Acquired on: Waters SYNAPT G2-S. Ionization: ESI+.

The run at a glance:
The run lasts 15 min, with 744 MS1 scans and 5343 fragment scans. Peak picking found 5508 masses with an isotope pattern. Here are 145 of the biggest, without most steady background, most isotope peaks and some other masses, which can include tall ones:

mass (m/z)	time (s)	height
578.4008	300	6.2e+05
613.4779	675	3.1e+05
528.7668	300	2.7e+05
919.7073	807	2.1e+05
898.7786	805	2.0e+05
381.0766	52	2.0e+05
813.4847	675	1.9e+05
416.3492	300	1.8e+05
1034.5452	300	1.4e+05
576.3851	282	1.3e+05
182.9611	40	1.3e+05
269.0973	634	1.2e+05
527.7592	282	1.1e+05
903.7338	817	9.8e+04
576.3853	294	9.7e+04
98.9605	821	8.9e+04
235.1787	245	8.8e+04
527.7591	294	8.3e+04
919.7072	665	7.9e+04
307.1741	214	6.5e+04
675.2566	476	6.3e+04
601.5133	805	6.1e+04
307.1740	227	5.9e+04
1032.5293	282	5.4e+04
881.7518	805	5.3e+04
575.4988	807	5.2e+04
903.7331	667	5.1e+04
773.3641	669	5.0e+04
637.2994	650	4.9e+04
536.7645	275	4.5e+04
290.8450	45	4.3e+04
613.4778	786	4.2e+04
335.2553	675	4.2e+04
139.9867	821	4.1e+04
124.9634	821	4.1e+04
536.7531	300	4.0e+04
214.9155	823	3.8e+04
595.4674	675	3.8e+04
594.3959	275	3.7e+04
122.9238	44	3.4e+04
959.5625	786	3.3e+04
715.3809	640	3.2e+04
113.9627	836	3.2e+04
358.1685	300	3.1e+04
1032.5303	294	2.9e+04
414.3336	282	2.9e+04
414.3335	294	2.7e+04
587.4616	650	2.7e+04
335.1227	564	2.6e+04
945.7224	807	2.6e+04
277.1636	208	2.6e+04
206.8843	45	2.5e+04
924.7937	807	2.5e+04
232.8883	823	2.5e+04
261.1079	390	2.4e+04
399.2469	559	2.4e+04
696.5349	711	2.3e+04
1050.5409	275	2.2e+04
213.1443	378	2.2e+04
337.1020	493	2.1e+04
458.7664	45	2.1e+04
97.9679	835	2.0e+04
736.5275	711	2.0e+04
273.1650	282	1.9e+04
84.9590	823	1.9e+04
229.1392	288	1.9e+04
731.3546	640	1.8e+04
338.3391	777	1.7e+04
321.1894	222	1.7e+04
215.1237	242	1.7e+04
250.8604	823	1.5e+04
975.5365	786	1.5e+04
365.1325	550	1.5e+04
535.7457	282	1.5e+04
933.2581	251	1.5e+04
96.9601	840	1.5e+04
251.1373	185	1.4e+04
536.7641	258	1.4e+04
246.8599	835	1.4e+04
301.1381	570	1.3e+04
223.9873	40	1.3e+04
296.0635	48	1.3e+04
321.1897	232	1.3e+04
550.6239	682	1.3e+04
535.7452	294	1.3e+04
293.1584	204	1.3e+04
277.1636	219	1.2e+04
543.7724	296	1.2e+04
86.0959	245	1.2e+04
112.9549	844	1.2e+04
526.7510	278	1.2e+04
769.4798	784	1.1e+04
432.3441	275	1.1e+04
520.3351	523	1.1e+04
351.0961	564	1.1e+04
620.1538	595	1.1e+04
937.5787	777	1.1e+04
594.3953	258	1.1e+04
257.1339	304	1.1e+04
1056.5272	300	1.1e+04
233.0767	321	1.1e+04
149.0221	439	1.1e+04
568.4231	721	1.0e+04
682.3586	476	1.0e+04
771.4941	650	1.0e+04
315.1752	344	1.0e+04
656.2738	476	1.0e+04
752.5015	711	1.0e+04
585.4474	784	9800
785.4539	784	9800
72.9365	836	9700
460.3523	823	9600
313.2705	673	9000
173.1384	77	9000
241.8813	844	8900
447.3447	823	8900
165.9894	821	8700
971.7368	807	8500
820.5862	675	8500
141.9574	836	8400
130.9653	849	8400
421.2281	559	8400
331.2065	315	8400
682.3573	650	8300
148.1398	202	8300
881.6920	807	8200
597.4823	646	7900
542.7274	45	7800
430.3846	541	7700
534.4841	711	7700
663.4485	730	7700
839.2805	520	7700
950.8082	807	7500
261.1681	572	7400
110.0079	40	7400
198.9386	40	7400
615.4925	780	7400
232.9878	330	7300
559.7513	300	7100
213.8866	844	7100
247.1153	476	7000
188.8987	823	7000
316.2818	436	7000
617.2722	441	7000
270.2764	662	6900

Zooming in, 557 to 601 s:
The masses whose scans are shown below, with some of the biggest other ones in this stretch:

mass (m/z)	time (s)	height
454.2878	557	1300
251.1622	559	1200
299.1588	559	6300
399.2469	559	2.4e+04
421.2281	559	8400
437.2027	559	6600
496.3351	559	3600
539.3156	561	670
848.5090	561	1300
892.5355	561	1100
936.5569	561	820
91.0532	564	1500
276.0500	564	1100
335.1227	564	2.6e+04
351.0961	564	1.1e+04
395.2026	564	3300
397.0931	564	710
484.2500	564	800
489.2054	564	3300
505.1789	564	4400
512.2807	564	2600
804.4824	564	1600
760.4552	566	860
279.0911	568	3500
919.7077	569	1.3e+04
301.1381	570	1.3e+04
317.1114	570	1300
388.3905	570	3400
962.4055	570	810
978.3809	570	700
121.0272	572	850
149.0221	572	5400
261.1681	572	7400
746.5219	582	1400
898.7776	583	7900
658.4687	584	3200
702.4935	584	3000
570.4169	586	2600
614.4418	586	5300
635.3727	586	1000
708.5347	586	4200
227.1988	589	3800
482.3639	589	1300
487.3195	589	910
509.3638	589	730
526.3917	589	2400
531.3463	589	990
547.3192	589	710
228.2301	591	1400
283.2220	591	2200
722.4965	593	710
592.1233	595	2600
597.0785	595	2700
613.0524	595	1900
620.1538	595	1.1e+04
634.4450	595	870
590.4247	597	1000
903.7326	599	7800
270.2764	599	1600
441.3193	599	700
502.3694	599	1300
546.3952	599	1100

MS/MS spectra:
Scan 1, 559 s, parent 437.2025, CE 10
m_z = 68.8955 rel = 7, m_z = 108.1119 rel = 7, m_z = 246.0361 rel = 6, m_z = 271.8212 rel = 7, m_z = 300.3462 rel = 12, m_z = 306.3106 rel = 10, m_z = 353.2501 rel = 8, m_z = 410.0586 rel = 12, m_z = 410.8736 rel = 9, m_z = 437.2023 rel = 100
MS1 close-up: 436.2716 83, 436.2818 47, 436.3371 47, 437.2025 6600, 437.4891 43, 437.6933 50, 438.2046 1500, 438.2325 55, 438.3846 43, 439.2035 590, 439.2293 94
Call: Ion formula probably C18H39KO7P+. Another ion of the same compound would help confirm this.

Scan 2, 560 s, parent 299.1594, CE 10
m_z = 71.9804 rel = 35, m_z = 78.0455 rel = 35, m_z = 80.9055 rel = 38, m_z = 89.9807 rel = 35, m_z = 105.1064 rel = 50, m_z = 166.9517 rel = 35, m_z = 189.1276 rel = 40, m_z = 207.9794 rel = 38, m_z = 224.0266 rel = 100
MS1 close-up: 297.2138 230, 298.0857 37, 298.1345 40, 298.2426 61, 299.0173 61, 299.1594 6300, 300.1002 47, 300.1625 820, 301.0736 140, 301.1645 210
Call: Ion formula probably C12H28O6P+. Possibly formed in the source. Much of the strong signal is not assigned to this ion.

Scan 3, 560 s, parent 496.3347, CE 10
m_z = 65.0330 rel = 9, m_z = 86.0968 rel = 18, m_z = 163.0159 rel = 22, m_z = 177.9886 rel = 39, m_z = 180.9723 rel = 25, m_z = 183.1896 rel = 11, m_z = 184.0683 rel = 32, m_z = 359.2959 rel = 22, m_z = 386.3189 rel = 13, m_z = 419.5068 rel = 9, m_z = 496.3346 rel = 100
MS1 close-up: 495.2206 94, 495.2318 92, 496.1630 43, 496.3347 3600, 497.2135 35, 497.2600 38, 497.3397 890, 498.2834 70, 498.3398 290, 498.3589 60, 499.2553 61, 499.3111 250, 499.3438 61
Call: Ion formula probably C24H51NO7P+. Estimated probability 0.65.
Peak formulas, by exact mass:
  86.0968 C5H12N+
  163.0159 C5H8O4P+
  177.9886 C4H5NO5P+
  496.3346 precursor

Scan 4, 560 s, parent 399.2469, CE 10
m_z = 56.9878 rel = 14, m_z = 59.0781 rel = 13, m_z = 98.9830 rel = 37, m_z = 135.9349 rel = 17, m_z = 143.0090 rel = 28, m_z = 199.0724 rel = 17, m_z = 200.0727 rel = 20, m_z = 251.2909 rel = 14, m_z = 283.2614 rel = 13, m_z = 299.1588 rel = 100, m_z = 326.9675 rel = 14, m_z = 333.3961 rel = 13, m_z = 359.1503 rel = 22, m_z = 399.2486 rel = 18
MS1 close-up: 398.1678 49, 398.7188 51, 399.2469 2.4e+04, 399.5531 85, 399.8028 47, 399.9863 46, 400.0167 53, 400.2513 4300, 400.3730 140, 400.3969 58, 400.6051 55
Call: Comes out with scan 1, and the two masses fit one molecule, C18H39O7P, as [M+K]+ there and [M+H]+ here. Tentatively Tri(butoxyethyl)phosphate, CCCCOCCOP(=O)(OCCOCCCC)OCCOCCCC or a related isomer (C18H39O7P, [M+H]+). Estimated probability 0.61. Likely class: Organic phosphoric acids and derivatives.
Structure candidates for C18H39O7P [M+H]+, most likely first:
  Tri(butoxyethyl)phosphate, CCCCOCCOP(=O)(OCCOCCCC)OCCOCCCC, p=0.58
  tris[1-(2-methylpropoxy)ethyl] phosphate, CC(C)COC(C)OP(=O)(OC(C)OCC(C)C)OC(C)OCC(C)C, p=0.11
  tris(1-propoxypropyl) phosphate, CCCOC(CC)OP(=O)(OC(CC)OCCC)OC(CC)OCCC, p=0.07
  something else, p=0.24
Peak formulas, by exact mass:
  98.9830 H4O4P+
  143.0090 C2H8O5P+
  199.0724 C6H16O5P+
  299.1588 C12H28O6P+
  399.2486 precursor

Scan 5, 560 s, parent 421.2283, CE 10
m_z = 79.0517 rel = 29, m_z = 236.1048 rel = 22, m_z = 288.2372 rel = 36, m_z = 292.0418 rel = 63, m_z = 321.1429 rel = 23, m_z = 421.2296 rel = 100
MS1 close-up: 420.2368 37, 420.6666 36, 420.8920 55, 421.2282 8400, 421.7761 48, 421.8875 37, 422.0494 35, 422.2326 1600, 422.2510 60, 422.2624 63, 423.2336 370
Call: Appears at about the same time as scan 4, and the two masses fit one molecule, C18H39O7P, as [M+H]+ there and [M+Na]+ here. The ion is then C18H39NaO7P+.

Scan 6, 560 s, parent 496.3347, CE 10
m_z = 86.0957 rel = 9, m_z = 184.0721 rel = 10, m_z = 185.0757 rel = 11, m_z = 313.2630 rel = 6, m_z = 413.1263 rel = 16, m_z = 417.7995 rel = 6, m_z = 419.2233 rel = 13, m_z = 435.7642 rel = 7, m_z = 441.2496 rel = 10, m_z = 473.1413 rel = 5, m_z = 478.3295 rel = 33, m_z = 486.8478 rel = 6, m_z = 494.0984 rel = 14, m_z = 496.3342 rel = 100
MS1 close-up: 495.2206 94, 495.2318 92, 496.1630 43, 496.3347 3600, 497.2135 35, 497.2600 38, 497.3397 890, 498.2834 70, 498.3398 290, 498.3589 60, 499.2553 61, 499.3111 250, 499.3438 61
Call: Ion formula probably C24H51NO7P+.

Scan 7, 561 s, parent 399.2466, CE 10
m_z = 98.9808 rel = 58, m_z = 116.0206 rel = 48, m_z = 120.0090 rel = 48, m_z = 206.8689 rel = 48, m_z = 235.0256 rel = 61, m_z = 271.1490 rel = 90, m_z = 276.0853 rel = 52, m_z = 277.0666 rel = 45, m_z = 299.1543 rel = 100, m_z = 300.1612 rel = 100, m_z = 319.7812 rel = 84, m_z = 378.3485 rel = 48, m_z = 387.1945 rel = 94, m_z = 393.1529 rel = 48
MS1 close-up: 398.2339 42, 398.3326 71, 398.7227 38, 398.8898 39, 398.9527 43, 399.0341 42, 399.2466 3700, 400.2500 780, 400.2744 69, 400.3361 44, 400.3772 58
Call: Appears at about the same time as scan 1, and the two masses fit one molecule, C18H39O7P, as [M+K]+ there and [M+H]+ here. That would make the ion C18H40O7P+.

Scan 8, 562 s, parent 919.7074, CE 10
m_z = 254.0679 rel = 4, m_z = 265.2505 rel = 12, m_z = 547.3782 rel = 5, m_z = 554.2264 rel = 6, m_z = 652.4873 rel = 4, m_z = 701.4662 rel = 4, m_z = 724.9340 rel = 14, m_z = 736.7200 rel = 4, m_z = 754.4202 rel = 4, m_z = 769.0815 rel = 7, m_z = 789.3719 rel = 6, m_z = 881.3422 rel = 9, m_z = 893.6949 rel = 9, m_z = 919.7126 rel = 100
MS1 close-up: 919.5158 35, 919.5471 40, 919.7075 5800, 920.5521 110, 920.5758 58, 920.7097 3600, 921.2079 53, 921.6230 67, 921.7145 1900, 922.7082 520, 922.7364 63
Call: Ion formula probably C57H100KO6+. Another ion of the same compound would help confirm this.

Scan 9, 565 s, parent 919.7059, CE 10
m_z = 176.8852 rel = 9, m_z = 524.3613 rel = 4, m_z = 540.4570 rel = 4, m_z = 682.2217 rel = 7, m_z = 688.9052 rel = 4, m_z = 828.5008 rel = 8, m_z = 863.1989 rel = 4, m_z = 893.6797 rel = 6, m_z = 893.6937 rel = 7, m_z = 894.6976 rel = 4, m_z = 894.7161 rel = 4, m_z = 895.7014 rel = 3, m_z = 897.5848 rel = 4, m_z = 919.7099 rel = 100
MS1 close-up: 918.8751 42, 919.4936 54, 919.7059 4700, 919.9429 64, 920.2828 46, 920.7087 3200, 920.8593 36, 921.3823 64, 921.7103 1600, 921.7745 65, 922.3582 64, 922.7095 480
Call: Ion formula probably C57H100KO6+. Another ion of the same compound would help confirm this.

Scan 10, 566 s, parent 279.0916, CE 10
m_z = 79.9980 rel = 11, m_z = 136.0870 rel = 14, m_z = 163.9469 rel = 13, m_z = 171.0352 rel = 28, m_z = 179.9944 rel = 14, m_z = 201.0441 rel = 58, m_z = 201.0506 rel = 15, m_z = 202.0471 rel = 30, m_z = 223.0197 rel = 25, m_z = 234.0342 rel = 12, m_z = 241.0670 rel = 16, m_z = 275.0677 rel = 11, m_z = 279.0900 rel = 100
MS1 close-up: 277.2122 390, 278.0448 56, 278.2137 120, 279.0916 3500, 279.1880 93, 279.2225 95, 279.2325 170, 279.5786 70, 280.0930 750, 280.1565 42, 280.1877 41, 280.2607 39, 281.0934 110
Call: The ion is C18H16OP+. Much of the strong signal is not assigned to this ion.

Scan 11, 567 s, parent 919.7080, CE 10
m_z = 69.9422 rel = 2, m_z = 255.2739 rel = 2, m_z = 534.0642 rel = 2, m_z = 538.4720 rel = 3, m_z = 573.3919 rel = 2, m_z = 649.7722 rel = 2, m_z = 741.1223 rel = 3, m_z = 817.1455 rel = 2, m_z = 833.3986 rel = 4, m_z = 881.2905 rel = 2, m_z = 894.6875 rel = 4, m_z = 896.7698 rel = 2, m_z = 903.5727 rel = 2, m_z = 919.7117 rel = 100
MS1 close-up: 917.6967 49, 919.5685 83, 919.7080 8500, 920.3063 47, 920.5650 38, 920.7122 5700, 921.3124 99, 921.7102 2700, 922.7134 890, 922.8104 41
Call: Ion formula probably C57H100KO6+. Another ion of the same compound would help confirm this.

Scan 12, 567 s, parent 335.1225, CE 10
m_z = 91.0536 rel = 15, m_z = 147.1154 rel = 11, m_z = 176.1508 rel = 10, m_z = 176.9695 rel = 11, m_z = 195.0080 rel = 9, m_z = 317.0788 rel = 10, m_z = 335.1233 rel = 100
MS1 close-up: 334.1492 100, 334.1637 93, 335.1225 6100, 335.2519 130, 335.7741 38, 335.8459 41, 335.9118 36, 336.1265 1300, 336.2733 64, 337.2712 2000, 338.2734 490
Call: Ion formula probably C19H20NaO4+. Estimated probability 0.58.
Structure candidates for C19H20O4 [M+Na]+, most likely first:
  Benzyl butyl phthalate, CCCCOC(=O)c1ccccc1C(=O)OCc1ccccc1, p=0.47
  something else, p=0.53
Peak formulas, by exact mass:
  91.0536 C7H7+
  147.1154 C11H15+
  335.1233 precursor

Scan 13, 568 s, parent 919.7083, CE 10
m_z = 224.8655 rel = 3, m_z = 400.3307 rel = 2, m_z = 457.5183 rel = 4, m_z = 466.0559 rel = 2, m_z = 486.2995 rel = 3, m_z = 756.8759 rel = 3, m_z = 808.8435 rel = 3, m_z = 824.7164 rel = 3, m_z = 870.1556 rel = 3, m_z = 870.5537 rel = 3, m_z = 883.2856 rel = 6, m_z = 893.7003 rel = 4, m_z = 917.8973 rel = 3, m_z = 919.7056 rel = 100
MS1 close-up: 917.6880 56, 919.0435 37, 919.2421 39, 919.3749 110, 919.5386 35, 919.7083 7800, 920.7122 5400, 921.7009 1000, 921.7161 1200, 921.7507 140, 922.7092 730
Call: The ion is C57H100KO6+. Another ion of the same compound would help confirm this.

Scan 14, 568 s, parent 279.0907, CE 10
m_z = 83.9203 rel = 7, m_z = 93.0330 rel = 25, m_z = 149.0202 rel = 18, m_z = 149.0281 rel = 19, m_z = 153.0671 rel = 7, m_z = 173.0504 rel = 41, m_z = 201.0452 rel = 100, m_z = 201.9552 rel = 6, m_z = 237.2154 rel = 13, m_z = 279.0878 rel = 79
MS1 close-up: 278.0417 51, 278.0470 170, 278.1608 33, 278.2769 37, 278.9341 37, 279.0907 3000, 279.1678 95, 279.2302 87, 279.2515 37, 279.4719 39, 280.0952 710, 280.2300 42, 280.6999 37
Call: Neutral losses: C6H6 to 201.0452. Ranked ion formulas (unconfirmed): C10H20N2O3PS+, score 0.19. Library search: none.

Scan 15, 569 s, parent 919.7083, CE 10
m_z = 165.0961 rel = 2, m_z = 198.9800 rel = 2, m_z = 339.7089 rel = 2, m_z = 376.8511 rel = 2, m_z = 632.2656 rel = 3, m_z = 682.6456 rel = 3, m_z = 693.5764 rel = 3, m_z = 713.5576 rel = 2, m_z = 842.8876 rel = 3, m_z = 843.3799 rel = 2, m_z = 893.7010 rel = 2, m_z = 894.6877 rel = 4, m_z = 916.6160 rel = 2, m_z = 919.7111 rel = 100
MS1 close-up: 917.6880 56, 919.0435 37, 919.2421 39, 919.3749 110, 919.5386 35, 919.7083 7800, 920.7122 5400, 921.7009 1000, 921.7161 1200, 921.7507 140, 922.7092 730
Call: The ion is C57H100KO6+. Another ion of the same compound would help confirm this.

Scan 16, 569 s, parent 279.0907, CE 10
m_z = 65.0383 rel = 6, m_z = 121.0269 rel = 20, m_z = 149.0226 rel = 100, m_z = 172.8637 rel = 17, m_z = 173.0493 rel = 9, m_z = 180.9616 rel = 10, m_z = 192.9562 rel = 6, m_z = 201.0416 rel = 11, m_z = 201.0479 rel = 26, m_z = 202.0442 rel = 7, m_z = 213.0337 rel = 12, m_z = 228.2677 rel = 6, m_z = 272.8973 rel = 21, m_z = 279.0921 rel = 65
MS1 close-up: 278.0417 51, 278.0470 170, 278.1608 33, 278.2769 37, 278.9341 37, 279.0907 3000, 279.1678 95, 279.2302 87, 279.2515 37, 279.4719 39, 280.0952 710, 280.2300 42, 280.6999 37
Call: Ion formula probably C18H16OP+. A better scan would help confirm this. Much of the strong signal is not assigned to this ion.

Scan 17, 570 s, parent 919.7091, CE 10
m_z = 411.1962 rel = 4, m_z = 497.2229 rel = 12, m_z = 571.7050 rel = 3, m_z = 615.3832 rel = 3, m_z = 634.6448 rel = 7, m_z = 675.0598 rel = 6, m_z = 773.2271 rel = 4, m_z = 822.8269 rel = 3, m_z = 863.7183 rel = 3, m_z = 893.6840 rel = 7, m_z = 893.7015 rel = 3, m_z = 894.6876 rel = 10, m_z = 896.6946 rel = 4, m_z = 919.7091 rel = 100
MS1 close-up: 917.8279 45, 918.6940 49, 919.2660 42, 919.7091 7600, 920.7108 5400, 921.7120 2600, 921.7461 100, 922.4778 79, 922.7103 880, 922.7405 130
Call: Ion formula probably C57H100KO6+. Another ion of the same compound would help confirm this.

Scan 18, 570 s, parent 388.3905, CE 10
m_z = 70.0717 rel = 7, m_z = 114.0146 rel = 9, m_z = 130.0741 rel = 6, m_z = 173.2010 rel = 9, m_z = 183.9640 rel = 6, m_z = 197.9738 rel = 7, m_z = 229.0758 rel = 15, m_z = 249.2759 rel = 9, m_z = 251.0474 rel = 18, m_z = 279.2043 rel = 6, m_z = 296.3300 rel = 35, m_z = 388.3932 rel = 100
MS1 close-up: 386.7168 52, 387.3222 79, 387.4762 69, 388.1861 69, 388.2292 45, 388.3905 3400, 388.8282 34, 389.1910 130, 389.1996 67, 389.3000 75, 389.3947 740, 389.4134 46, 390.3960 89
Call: Tentatively N-Benzyldimethylstearyl ammonium, CCCCCCCCCCCCCCCCCC[N+](C)(C)Cc1ccccc1 or a related isomer (C27H50N, [M]+).

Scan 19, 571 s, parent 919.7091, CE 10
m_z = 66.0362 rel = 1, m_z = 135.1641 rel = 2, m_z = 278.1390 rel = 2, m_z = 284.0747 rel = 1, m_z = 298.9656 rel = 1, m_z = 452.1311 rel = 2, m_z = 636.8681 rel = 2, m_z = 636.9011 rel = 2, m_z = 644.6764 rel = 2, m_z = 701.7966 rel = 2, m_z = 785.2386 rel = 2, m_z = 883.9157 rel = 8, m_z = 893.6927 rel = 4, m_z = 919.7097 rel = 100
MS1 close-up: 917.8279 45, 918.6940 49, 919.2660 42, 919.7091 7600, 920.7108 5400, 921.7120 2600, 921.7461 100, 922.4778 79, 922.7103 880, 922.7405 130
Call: Ion formula probably C57H100KO6+. Another ion of the same compound would help confirm this.

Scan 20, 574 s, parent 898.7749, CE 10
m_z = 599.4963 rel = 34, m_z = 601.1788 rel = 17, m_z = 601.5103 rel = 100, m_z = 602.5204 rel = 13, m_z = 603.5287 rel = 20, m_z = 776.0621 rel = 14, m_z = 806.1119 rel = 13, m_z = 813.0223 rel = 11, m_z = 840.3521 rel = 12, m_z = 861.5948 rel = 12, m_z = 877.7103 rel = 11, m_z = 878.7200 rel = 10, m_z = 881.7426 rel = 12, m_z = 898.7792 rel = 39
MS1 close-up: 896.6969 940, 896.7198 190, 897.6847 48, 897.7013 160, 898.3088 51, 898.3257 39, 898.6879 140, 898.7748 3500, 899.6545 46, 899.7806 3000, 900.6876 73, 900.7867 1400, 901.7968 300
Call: [M+NH4]+ of TG 54:5, C57H100O6 (rule-based lipid annotation). Sum composition; the individual chains are not resolved.
Peak formulas, by exact mass:
  603.5287 C39H71O4+
  898.7792 precursor

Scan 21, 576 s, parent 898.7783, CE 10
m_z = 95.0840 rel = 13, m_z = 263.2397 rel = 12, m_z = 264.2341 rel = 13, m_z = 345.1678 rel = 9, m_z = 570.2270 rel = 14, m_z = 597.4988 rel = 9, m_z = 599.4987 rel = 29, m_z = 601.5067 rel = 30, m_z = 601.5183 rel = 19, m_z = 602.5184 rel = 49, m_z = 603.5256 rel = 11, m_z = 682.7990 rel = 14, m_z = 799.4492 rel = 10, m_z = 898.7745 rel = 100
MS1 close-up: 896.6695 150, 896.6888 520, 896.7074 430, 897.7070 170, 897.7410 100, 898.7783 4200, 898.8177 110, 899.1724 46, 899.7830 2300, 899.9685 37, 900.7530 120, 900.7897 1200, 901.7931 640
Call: Level 4: C57H104NO6+.
Peak formulas, by exact mass:
  345.1678 C20H25O5+
  599.4987 C39H67O4+
  601.5067 C38H67NO4+•
  601.5183 C39H69O4+
  898.7745 precursor

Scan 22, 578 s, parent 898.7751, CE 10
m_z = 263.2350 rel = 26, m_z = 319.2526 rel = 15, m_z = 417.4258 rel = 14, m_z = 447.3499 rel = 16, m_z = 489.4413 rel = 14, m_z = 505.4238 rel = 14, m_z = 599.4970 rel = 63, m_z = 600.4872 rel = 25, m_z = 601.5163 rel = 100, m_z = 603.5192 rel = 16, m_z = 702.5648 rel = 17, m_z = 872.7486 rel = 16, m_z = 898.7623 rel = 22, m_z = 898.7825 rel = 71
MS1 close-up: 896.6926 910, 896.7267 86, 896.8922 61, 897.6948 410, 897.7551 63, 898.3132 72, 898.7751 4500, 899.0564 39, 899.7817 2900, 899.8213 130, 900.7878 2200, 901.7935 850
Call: Level 3: TG 54:5 | C57H100O6 | [M+NH4]+.
Peak formulas, by exact mass:
  263.2350 C18H31O+
  447.3499 C31H45NO+•
  489.4413 C36H57+
  505.4238 C32H57O4+
  601.5163 C39H69O4+
  702.5648 C43H76NO6+
  898.7825 precursor

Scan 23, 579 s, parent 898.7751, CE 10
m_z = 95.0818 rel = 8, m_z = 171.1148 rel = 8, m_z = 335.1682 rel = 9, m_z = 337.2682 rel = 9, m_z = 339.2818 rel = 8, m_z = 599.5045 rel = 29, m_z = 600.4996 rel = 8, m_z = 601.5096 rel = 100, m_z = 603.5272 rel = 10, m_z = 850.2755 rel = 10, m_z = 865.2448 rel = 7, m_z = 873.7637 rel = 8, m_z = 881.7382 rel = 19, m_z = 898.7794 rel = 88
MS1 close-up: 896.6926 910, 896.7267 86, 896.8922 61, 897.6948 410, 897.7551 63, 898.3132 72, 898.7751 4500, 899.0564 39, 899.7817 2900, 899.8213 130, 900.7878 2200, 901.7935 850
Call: Level 3: TG 54:5 | C57H100O6 | [M+NH4]+.
Peak formulas, by exact mass:
  599.5045 C39H67O4+
  600.4996 C38H66NO4+
  898.7794 precursor

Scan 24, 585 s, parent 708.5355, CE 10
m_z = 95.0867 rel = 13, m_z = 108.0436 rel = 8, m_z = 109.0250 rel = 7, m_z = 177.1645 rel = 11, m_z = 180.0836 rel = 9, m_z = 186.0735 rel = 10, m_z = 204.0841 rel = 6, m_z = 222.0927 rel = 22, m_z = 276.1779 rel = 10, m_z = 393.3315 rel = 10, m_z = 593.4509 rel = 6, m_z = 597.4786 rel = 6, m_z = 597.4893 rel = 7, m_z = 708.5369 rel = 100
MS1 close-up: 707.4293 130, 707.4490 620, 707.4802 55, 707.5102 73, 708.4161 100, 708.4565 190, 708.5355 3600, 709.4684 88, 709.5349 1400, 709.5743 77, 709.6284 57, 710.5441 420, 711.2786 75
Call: Ion formula probably C41H74NO8+. The call may need more than this one scan.

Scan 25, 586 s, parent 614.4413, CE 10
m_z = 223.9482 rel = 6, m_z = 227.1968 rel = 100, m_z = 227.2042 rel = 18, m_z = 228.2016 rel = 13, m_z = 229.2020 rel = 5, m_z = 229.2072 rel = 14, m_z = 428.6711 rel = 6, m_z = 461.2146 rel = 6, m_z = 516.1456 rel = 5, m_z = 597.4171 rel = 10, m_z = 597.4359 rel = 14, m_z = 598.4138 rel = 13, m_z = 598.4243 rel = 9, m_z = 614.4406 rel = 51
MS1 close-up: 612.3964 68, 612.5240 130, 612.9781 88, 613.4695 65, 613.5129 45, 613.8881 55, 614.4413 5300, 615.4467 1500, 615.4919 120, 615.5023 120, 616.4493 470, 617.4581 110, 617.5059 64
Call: Ion formula probably C30H64NO11+. The call may need more than this one scan. Much of the strong signal is not assigned to this ion.

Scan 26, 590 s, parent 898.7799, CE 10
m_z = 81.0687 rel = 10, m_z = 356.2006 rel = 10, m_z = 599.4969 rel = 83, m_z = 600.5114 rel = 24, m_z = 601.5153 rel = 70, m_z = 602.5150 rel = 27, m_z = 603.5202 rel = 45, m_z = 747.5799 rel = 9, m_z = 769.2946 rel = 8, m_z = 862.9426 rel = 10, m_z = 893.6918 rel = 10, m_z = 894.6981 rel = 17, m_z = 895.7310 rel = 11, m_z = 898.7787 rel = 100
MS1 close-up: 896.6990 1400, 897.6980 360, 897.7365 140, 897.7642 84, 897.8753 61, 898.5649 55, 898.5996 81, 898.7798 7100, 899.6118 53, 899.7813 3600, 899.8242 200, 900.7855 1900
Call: The ion is C57H104NO6+. Estimated probability 0.99. Likely class: Glycerolipids.
Peak formulas, by exact mass:
  81.0687 C6H9+
  600.5114 C39H68O4+•
  601.5153 C39H69O4+
  602.5150 C38H68NO4+
  603.5202 C38H69NO4+•
  898.7787 precursor

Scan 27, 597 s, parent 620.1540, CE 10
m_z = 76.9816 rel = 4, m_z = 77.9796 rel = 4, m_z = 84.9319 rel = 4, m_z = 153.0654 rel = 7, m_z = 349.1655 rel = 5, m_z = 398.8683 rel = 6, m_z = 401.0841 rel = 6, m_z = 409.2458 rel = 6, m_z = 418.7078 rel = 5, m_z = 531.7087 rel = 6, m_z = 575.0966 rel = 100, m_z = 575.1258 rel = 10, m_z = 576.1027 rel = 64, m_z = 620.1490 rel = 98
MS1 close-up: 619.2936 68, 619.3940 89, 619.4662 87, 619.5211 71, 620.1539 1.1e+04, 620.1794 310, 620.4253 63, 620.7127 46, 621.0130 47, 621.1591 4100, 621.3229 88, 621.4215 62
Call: Neutral losses: C2H7N to 575.0966. Formula: undetermined. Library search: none.

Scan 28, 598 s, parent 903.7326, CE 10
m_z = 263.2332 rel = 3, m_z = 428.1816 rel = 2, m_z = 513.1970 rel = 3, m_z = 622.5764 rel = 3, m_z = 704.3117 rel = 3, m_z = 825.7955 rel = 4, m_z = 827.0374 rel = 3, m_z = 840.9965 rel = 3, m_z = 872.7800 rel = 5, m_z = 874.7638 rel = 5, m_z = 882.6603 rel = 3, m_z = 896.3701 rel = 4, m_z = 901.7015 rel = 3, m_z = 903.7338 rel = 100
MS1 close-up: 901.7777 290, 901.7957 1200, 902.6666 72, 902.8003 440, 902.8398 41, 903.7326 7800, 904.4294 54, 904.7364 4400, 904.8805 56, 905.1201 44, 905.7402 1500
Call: The ion is C57H100NaO6+. Another ion of the same compound would help confirm this.

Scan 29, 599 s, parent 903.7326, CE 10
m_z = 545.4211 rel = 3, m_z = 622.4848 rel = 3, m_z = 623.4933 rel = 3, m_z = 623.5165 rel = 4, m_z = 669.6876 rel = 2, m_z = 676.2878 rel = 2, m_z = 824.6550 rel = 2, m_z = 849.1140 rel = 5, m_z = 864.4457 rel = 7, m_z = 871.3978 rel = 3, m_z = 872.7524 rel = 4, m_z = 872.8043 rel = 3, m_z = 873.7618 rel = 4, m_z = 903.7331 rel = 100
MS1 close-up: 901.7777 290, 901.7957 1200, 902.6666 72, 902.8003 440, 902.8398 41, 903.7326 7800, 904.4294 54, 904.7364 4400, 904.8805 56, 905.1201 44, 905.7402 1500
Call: The ion is C57H100NaO6+. Another ion of the same compound would help confirm this.

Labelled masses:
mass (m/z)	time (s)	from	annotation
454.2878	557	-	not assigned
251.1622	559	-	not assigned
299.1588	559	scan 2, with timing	C12H28O6P+, probably an in-source fragment of the molecule that gives 399.2469 (tentatively Tri(butoxyethyl)phosphate or an isomer), usually a lab contaminant
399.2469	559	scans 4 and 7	tentatively Tri(butoxyethyl)phosphate or an isomer, C18H39O7P [M+H]+, usually a lab contaminant
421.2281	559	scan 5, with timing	probably [M+Na]+ of the molecule that gives 399.2469 (tentatively Tri(butoxyethyl)phosphate or an isomer), usually a lab contaminant
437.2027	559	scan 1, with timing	probably [M+K]+ of the molecule that gives 399.2469 (tentatively Tri(butoxyethyl)phosphate or an isomer), usually a lab contaminant
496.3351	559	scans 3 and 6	tentatively C24H51NO7P+
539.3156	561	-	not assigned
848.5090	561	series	likely an ethoxylated polymer, one of a series with steps of C2H4O
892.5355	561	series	likely an ethoxylated polymer, one of a series with steps of C2H4O
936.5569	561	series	likely an ethoxylated polymer, one of a series with steps of C2H4O
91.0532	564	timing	probably an in-source fragment of the molecule that gives 335.1227 (tentatively C19H20NaO4+)
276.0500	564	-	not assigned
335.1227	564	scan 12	tentatively C19H20NaO4+
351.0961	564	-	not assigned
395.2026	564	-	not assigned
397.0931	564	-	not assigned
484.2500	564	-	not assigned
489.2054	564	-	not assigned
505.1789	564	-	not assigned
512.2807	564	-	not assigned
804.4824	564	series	likely an ethoxylated polymer, one of a series with steps of C2H4O
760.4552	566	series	likely an ethoxylated polymer, one of a series with steps of C2H4O
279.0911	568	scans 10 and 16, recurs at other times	probably C18H16OP+ (the spectrum may be mixed) (perhaps background, or a peak's tail)
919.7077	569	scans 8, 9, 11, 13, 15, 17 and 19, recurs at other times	tentatively C57H100KO6+ (perhaps background, or a peak's tail)
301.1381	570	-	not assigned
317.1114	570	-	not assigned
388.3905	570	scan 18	tentatively N-Benzyldimethylstearyl ammonium or an isomer, C27H50N [M]+, usually a lab contaminant
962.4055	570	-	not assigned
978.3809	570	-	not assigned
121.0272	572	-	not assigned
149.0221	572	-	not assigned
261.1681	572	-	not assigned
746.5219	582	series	likely an ethoxylated polymer, one of a series with steps of C2H4O
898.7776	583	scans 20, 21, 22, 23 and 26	TG 54:5, C57H100O6 [M+NH4]+
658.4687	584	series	likely an ethoxylated polymer, one of a series with steps of C2H4O
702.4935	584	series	likely an ethoxylated polymer, one of a series with steps of C2H4O
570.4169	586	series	likely an ethoxylated polymer, one of a series with steps of C2H4O
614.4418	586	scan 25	tentatively C30H64NO11+ (the spectrum may be mixed), in a PEG-type series, so probably a contaminant
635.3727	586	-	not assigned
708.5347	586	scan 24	tentatively C41H74NO8+
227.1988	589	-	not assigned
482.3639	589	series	likely an ethoxylated polymer, one of a series with steps of C2H4O
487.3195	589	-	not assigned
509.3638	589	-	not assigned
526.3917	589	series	likely an ethoxylated polymer, one of a series with steps of C2H4O
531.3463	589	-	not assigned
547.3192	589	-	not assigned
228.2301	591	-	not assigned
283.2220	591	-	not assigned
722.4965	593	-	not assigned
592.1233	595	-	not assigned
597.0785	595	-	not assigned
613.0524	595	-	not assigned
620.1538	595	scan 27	not assigned
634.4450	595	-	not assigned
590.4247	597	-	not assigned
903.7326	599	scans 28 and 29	probably C57H100NaO6+
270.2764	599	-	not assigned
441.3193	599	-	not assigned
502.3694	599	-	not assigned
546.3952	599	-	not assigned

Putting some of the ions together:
- At 559 s, 4 masses probably come from one molecule, tentatively Tri(butoxyethyl)phosphate or an isomer (C18H39O7P), usually a lab contaminant: 399.2469 [M+H]+, 421.2281 [M+Na]+, 437.2027 [M+K]+ and 299.1588 fragment.